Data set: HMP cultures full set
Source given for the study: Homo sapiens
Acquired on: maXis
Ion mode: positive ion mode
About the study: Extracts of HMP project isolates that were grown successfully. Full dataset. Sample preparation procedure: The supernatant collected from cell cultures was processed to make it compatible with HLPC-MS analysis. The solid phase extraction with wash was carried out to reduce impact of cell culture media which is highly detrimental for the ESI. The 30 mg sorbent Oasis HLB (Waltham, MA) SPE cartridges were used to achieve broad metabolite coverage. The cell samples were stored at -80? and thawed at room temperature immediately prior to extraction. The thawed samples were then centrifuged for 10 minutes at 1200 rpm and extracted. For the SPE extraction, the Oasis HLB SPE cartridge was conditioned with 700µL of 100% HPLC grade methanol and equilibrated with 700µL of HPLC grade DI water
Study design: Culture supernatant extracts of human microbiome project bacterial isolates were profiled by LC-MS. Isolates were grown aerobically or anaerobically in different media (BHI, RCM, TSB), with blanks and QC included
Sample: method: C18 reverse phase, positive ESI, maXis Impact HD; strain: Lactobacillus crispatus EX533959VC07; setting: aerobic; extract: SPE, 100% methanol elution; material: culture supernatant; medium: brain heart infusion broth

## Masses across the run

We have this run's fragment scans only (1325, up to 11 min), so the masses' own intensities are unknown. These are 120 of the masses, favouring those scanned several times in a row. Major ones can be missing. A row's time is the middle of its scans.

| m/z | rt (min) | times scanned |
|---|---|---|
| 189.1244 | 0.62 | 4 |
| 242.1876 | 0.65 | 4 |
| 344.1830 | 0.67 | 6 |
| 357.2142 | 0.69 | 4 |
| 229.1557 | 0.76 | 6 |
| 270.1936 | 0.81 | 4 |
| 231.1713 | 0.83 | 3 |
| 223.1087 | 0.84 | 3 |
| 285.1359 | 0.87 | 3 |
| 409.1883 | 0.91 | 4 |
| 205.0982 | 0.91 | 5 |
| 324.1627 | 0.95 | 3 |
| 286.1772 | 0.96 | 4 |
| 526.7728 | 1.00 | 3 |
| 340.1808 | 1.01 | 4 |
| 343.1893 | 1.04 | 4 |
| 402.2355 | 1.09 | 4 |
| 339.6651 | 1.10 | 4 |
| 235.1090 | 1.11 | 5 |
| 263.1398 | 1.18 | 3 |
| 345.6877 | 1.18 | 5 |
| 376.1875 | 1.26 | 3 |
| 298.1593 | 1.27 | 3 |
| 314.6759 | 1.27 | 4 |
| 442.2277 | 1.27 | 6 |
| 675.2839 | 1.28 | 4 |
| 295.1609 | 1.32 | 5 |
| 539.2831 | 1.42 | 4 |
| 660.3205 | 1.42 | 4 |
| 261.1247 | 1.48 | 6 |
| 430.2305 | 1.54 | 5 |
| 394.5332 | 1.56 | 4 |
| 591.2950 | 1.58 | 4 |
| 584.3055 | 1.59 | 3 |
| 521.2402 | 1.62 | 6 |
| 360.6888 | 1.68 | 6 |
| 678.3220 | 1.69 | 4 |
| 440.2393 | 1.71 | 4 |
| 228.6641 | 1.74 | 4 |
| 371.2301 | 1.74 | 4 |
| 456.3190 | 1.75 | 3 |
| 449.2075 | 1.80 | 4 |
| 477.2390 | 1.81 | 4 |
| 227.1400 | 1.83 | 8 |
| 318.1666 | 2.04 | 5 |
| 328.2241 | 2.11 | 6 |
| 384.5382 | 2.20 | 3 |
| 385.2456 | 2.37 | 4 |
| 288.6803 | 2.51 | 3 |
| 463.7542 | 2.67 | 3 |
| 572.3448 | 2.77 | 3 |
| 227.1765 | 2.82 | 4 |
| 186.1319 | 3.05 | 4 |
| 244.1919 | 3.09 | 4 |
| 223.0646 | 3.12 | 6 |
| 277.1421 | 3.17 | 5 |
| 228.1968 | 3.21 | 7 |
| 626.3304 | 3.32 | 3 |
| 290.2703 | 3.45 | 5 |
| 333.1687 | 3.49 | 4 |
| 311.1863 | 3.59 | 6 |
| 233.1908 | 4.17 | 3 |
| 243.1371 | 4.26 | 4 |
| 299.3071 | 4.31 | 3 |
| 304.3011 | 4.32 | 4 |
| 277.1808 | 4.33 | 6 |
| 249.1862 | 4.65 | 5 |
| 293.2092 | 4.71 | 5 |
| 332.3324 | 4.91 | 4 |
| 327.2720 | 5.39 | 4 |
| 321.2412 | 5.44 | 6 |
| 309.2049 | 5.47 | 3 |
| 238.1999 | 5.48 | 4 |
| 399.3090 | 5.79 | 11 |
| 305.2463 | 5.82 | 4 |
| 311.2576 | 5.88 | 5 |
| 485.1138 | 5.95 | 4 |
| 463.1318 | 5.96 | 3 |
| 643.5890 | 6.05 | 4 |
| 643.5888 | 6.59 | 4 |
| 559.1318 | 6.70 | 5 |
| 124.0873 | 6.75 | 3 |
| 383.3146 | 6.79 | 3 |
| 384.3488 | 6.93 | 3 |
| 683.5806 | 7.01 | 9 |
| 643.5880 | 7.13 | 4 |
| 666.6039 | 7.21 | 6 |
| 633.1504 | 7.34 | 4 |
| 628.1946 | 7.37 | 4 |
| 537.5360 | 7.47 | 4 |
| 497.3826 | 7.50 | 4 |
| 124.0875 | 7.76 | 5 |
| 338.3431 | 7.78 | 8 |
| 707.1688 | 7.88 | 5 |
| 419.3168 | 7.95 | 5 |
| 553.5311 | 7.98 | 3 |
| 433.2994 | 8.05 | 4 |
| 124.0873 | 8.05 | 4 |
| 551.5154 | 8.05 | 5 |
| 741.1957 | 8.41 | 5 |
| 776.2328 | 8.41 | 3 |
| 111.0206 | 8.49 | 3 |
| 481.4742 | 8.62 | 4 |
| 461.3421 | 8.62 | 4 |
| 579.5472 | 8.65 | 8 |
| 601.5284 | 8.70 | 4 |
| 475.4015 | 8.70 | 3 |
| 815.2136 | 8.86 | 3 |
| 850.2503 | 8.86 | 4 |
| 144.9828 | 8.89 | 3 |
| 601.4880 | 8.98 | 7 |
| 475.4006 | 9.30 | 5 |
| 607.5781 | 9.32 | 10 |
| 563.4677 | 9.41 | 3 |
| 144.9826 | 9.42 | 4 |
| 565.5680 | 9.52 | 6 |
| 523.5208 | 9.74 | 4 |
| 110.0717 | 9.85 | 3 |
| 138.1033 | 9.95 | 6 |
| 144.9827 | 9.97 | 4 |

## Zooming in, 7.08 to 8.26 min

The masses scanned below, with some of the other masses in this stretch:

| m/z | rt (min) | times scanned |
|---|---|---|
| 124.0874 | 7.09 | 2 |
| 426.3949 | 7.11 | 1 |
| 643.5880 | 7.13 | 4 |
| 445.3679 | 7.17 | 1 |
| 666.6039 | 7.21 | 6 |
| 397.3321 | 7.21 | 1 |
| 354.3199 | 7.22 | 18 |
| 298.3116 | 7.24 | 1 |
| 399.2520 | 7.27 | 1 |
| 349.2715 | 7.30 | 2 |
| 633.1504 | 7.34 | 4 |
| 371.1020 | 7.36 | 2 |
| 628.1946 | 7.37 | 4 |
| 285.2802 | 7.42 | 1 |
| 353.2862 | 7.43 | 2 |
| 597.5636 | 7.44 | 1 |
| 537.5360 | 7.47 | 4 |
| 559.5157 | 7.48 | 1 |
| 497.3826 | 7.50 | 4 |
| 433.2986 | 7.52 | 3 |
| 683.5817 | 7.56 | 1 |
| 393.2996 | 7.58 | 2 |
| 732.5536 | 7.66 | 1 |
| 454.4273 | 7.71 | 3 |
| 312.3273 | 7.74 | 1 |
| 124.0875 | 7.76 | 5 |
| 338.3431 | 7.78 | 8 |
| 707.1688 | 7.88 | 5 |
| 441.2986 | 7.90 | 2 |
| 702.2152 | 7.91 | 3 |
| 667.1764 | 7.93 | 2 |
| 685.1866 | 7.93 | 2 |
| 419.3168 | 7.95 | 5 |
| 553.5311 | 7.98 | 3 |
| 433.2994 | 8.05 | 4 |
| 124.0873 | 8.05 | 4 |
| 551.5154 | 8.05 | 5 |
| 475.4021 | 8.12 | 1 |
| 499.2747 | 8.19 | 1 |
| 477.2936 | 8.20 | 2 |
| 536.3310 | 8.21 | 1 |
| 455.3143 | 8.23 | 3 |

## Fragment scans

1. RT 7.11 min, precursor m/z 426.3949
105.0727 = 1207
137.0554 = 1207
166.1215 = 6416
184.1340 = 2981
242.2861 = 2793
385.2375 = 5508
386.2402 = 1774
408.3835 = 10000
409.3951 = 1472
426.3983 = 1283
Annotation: Best ion formula, uncertain: C26H52NO3+.

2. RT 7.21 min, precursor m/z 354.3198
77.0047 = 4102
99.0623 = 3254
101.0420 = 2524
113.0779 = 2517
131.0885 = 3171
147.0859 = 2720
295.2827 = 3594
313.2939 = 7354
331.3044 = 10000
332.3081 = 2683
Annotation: Not annotated.

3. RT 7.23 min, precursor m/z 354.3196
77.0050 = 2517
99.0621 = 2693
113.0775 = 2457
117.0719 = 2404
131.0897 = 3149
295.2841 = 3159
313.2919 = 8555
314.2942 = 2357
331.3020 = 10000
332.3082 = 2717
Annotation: Not annotated.

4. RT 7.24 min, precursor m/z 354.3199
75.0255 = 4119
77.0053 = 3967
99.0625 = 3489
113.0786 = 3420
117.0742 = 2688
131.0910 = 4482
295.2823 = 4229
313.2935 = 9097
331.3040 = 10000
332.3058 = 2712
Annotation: No annotation.

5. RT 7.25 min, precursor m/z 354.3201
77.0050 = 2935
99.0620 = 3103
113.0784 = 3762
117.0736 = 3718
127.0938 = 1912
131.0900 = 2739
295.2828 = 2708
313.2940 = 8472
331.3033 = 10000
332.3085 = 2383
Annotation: Not annotated.

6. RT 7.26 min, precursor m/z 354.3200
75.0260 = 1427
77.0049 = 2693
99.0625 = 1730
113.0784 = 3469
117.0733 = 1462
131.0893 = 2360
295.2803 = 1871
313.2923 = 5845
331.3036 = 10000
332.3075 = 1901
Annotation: No confident match or formula.

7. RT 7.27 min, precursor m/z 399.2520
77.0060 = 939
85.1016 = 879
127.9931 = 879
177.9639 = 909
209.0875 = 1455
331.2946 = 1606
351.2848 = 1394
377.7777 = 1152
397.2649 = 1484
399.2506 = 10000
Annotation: Best ion formula, uncertain: C23H36NaO4+. This ion alone may not settle the call.

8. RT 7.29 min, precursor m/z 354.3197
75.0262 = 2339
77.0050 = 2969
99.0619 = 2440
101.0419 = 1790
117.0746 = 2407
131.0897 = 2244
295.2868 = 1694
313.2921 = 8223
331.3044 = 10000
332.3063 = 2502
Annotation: Unassigned.

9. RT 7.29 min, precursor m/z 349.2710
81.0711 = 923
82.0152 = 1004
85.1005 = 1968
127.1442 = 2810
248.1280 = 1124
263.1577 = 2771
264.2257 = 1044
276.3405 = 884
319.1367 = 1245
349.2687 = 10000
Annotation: Small ions: 85.1005 C6H13+, 81.0711 C6H9+.

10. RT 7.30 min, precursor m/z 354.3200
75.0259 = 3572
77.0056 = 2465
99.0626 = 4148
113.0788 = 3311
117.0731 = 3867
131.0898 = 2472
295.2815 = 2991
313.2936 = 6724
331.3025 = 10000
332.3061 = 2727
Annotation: No confident match or formula.

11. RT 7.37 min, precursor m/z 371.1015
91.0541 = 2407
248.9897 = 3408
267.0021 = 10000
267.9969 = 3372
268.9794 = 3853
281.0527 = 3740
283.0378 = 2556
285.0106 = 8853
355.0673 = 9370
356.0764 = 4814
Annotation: Small ions: 91.0541 C7H7+. Commonly read as 91.0541 (benzyl or tropylium), though other structures fit.

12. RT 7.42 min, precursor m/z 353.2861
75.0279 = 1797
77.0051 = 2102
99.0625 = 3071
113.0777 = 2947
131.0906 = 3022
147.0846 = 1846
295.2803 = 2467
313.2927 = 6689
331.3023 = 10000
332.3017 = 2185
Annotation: No confident match or formula.

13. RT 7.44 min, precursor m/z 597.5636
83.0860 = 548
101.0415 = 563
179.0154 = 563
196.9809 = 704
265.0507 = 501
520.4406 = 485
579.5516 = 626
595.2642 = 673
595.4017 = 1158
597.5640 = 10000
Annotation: Mass differences fit H2O to 579.5516. Small ions: 83.0860 C6H11+.

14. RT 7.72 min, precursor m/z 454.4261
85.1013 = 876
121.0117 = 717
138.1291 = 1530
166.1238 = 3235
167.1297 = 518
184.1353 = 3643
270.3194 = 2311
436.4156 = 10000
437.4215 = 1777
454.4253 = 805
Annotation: Tentatively 10-(octadecylamino)-10-oxodecanoic acid, CCCCCCCCCCCCCCCCCCNC(=O)CCCCCCCCC(=O)O or a related isomer (C28H55NO3, [M+H]+). Likely class: Fatty Acyls.
Assigned peaks:
  m/z 85.1013 C6H13+
  m/z 138.1291 C9H16N+
  m/z 166.1238 C10H16NO+
  m/z 436.4156 C28H54NO2+ (H2O lost)
  m/z 454.4253 C28H56NO3+ (precursor)

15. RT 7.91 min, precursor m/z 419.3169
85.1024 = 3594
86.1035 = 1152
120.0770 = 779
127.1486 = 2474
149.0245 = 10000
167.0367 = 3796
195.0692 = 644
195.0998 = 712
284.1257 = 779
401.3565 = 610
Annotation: Tentatively Diisononyl phthalate, CC(C)CCCCCCOC(=O)c1ccccc1C(=O)OCCCCCCC(C)C or a related isomer (C26H42O4, [M+H]+). Likely class: Benzene and substituted derivatives. A better scan would help confirm this.
Chance of each structure for C26H42O4 [M+H]+:
  0.39 Diisononyl phthalate, CC(C)CCCCCCOC(=O)c1ccccc1C(=O)OCCCCCCC(C)C
  0.06 Bis(3,5,5-trimethylhexyl) phthalate, CC(CCOC(=O)c1ccccc1C(=O)OCCC(C)CC(C)(C)C)CC(C)(C)C
  0.03 Di(2,6-dimethyl-4-heptyl) phthalate, CC(C)CC(CC(C)C)OC(=O)c1ccccc1C(=O)OC(CC(C)C)CC(C)C
  0.03 bis(4,6-dimethylheptyl) benzene-1,2-dicarboxylate, CC(C)CC(C)CCCOC(=O)c1ccccc1C(=O)OCCCC(C)CC(C)C
  0.49 none of these
Assigned peaks:
  m/z 85.1024 C6H13+
  m/z 127.1486 C9H19+
  m/z 149.0245 C8H5O3+

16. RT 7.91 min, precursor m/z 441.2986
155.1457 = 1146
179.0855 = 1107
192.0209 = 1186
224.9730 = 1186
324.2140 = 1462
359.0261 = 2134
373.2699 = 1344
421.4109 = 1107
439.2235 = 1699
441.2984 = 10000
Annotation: Elutes with scan 15, and together they fit one molecule, C26H42O4, as [M+H]+ there and [M+Na]+ here. The ion is then C26H42NaO4+.

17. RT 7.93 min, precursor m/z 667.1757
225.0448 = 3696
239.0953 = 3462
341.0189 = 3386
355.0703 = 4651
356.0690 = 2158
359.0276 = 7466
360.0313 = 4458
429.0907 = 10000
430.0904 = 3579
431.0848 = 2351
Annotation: Reads as siloxane background ion.

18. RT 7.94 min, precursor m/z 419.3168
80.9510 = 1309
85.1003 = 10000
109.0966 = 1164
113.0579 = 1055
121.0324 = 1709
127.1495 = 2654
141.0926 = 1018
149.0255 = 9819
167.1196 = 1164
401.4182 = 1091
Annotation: C26H43O4+; most likely C26H42O4 as [M+H]+. No structure assigned. Much of the strong signal is not assigned to this ion.

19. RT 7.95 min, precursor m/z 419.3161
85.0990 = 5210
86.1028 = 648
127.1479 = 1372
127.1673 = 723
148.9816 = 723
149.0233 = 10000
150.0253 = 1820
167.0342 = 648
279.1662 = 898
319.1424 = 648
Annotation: Tentatively Diisononyl phthalate, CC(C)CCCCCCOC(=O)c1ccccc1C(=O)OCCCCCCC(C)C or a related isomer (C26H42O4, [M+H]+). Likely class: Benzene and substituted derivatives. A better scan would help confirm this.
Chance of each structure for C26H42O4 [M+H]+:
  0.39 Diisononyl phthalate, CC(C)CCCCCCOC(=O)c1ccccc1C(=O)OCCCCCCC(C)C
  0.06 Bis(3,5,5-trimethylhexyl) phthalate, CC(CCOC(=O)c1ccccc1C(=O)OCCC(C)CC(C)(C)C)CC(C)(C)C
  0.03 Di(2,6-dimethyl-4-heptyl) phthalate, CC(C)CC(CC(C)C)OC(=O)c1ccccc1C(=O)OC(CC(C)C)CC(C)C
  0.03 bis(4,6-dimethylheptyl) benzene-1,2-dicarboxylate, CC(C)CC(C)CCCOC(=O)c1ccccc1C(=O)OCCCC(C)CC(C)C
  0.49 none of these
Assigned peaks:
  m/z 127.1479 C9H19+
  m/z 149.0233 C8H5O3+
  m/z 167.0342 C8H7O4+

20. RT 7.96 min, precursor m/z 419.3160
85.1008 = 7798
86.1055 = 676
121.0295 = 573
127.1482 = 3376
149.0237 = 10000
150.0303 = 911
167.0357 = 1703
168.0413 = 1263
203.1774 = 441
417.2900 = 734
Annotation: Tentatively Diisononyl phthalate, CC(C)CCCCCCOC(=O)c1ccccc1C(=O)OCCCCCCC(C)C or a related isomer (C26H42O4, [M+H]+). Likely class: Benzene and substituted derivatives.
Chance of each structure for C26H42O4 [M+H]+:
  0.42 Diisononyl phthalate, CC(C)CCCCCCOC(=O)c1ccccc1C(=O)OCCCCCCC(C)C
  0.06 Bis(3,5,5-trimethylhexyl) phthalate, CC(CCOC(=O)c1ccccc1C(=O)OCCC(C)CC(C)(C)C)CC(C)(C)C
  0.03 Di(2,6-dimethyl-4-heptyl) phthalate, CC(C)CC(CC(C)C)OC(=O)c1ccccc1C(=O)OC(CC(C)C)CC(C)C
  0.03 bis(4,6-dimethylheptyl) benzene-1,2-dicarboxylate, CC(C)CC(C)CCCOC(=O)c1ccccc1C(=O)OCCCC(C)CC(C)C
  0.46 none of these
Assigned peaks:
  m/z 85.1008 C6H13+
  m/z 121.0295 C7H5O2+
  m/z 127.1482 C9H19+
  m/z 149.0237 C8H5O3+
  m/z 167.0357 C8H7O4+
  m/z 168.0413 C8H8O4+•

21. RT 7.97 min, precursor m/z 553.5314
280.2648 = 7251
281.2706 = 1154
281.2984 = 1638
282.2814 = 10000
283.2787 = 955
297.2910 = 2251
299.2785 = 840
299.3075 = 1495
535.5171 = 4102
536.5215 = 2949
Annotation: C34H69N2O3+; most likely C34H68N2O3 as [M+H]+. No structure assigned.
Assigned peaks:
  m/z 280.2648 C18H34NO+
  m/z 282.2814 C18H36NO+
  m/z 297.2910 C18H37N2O+
  m/z 299.3075 C18H39N2O+

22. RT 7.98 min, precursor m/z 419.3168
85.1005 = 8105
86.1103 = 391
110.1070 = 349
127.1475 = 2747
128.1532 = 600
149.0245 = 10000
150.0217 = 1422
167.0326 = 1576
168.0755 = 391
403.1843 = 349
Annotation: Tentatively Diisononyl phthalate, CC(C)CCCCCCOC(=O)c1ccccc1C(=O)OCCCCCCC(C)C or a related isomer (C26H42O4, [M+H]+). Likely class: Benzene and substituted derivatives. A better scan would help confirm this.
Chance of each structure for C26H42O4 [M+H]+:
  0.39 Diisononyl phthalate, CC(C)CCCCCCOC(=O)c1ccccc1C(=O)OCCCCCCC(C)C
  0.06 Bis(3,5,5-trimethylhexyl) phthalate, CC(CCOC(=O)c1ccccc1C(=O)OCCC(C)CC(C)(C)C)CC(C)(C)C
  0.03 Di(2,6-dimethyl-4-heptyl) phthalate, CC(C)CC(CC(C)C)OC(=O)c1ccccc1C(=O)OC(CC(C)C)CC(C)C
  0.03 bis(4,6-dimethylheptyl) benzene-1,2-dicarboxylate, CC(C)CC(C)CCCOC(=O)c1ccccc1C(=O)OCCCC(C)CC(C)C
  0.49 none of these
Assigned peaks:
  m/z 85.1005 C6H13+
  m/z 127.1475 C9H19+
  m/z 149.0245 C8H5O3+

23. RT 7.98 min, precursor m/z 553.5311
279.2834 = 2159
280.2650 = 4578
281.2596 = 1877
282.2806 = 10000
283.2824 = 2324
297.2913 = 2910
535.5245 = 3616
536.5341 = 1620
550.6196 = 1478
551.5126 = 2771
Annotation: C34H69N2O3+; most likely C34H68N2O3 as [M+H]+. No structure assigned.
Assigned peaks:
  m/z 280.2650 C18H34NO+
  m/z 281.2596 C17H33N2O+
  m/z 282.2806 C18H36NO+
  m/z 297.2913 C18H37N2O+
  m/z 535.5245 C34H67N2O2+ (H2O lost)

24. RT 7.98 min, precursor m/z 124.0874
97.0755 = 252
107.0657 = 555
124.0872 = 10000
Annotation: The ion is C6H10N3+. A better scan would help confirm this.

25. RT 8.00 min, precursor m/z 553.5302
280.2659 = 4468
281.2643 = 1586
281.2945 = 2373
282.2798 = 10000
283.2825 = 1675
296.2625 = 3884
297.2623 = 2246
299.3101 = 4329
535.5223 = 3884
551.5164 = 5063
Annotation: The ion is C34H69N2O3+. A better scan would help confirm this.

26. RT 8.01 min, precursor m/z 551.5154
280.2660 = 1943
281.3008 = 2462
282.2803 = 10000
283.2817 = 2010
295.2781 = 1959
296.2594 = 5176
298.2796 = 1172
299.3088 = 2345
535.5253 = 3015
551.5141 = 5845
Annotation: Best ion formula, uncertain: C34H67N2O3+. A better scan would help confirm this.
Assigned peaks:
  m/z 280.2660 C18H34NO+
  m/z 282.2803 C18H36NO+
  m/z 296.2594 C18H34NO2+
  m/z 299.3088 C18H39N2O+
  m/z 551.5141 C34H67N2O3+ (precursor)

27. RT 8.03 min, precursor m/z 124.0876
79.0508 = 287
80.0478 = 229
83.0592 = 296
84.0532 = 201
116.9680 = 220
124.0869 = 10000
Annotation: The ion is C6H10N3+.

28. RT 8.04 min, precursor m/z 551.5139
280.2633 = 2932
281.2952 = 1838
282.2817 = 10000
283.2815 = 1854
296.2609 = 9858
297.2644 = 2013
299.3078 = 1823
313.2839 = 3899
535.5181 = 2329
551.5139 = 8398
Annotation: Best ion formula, uncertain: C34H67N2O3+. A better scan would help confirm this.
Assigned peaks:
  m/z 280.2633 C18H34NO+
  m/z 281.2952 C18H37N2+
  m/z 282.2817 C18H36NO+
  m/z 296.2609 C18H34NO2+
  m/z 299.3078 C18H39N2O+
  m/z 313.2839 C18H37N2O2+
  m/z 551.5139 C34H67N2O3+ (precursor)

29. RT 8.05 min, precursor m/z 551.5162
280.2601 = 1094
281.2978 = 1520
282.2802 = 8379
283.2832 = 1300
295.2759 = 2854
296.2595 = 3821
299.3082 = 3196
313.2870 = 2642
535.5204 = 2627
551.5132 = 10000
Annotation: Best ion formula, uncertain: C34H67N2O3+. A better scan would help confirm this.
Assigned peaks:
  m/z 281.2978 C18H37N2+
  m/z 282.2802 C18H36NO+
  m/z 295.2759 C18H35N2O+
  m/z 296.2595 C18H34NO2+
  m/z 299.3082 C18H39N2O+
  m/z 313.2870 C18H37N2O2+
  m/z 551.5132 C34H67N2O3+ (precursor)

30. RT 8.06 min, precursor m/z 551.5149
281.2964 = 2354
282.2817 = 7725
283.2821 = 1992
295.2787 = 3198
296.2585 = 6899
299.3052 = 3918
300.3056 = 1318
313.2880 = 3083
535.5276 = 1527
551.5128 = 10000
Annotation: Best ion formula, uncertain: C34H67N2O3+.
Assigned peaks:
  m/z 281.2964 C18H37N2+
  m/z 282.2817 C18H36NO+
  m/z 296.2585 C18H34NO2+
  m/z 299.3052 C18H39N2O+
  m/z 313.2880 C18H37N2O2+
  m/z 551.5128 C34H67N2O3+ (precursor)

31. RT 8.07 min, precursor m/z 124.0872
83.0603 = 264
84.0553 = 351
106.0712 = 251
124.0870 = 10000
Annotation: The ion is C6H10N3+.
Assigned peaks:
  m/z 83.0603 C4H7N2+ (C2H3N lost)
  m/z 84.0553 C3H6N3+ (C3H4 lost)
  m/z 124.0870 C6H10N3+ (precursor)

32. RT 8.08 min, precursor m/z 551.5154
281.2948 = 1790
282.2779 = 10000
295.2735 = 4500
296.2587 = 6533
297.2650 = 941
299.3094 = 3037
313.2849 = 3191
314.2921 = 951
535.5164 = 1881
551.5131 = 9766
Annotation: Best ion formula, uncertain: C34H67N2O3+.
Assigned peaks:
  m/z 281.2948 C18H37N2+
  m/z 282.2779 C18H36NO+
  m/z 295.2735 C18H35N2O+
  m/z 296.2587 C18H34NO2+
  m/z 313.2849 C18H37N2O2+
  m/z 551.5131 C34H67N2O3+ (precursor)

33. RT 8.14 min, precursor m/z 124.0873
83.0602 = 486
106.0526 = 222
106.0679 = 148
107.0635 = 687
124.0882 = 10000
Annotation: The ion is C6H10N3+.

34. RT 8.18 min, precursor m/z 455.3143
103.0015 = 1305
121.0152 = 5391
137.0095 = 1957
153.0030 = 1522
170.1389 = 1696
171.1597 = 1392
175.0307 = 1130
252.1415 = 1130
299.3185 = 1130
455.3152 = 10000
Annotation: Best ion formula, uncertain: C27H44NaO4+. This ion alone may not settle the call. Much of the strong signal is not assigned to this ion.

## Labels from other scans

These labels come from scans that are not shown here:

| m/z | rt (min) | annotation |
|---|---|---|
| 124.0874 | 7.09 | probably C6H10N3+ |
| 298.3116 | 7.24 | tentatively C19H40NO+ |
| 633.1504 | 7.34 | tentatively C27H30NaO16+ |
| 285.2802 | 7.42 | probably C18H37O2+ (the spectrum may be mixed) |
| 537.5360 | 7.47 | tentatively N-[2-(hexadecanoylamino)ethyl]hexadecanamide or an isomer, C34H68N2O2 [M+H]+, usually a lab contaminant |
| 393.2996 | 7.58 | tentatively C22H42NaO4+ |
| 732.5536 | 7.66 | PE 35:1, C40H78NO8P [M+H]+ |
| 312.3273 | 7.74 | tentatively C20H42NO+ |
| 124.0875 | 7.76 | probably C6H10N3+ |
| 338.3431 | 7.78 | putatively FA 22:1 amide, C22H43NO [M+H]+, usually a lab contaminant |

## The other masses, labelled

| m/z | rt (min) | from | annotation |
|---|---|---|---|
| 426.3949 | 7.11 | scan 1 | tentatively C26H52NO3+ |
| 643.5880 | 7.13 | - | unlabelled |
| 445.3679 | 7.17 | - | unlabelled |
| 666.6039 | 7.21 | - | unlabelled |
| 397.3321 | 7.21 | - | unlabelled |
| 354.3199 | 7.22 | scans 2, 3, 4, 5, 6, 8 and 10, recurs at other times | unlabelled (perhaps background, or a peak's tail) |
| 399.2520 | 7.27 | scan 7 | tentatively C23H36NaO4+ |
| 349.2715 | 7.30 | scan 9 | unlabelled |
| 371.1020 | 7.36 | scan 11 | unlabelled |
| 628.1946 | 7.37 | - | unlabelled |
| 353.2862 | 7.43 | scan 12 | unlabelled |
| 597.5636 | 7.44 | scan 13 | unlabelled |
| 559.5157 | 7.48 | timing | probably [M+Na]+ of the molecule that gives 537.5360 (tentatively N-[2-(hexadecanoylamino)ethyl]hexadecanamide or an isomer), usually a lab contaminant |
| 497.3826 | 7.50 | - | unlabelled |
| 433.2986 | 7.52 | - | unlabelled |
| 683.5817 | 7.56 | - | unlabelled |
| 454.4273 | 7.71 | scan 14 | tentatively 10-(octadecylamino)-10-oxodecanoic acid or an isomer, C28H55NO3 [M+H]+, usually a lab contaminant |
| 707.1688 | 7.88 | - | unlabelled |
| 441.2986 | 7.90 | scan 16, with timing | probably [M+Na]+ of the molecule that gives 419.3168 (tentatively Diisononyl phthalate or an isomer), usually a lab contaminant |
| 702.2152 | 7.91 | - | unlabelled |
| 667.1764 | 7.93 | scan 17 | probably a siloxane background ion |
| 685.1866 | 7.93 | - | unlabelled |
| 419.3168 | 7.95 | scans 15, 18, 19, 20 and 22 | tentatively Diisononyl phthalate or an isomer, C26H42O4 [M+H]+, usually a lab contaminant |
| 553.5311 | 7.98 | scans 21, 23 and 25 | probably C34H68N2O3 [M+H]+ |
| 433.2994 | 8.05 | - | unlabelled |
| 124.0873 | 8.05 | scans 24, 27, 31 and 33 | probably C6H10N3+ |
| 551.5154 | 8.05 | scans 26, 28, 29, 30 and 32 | tentatively C34H67N2O3+ |
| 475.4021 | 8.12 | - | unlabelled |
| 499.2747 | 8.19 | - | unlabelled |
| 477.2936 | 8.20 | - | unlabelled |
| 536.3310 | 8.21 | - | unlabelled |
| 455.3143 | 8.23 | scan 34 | tentatively C27H44NaO4+ (the spectrum may be mixed) |

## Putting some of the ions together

- At 7.47 min, 2 masses probably come from one molecule, tentatively N-[2-(hexadecanoylamino)ethyl]hexadecanamide or an isomer (C34H68N2O2), usually a lab contaminant: 537.5360 [M+H]+ and 559.5157 [M+Na]+.
- At 7.95 min, 2 masses probably come from one molecule, tentatively Diisononyl phthalate or an isomer (C26H42O4), usually a lab contaminant: 419.3168 [M+H]+ and 441.2986 [M+Na]+.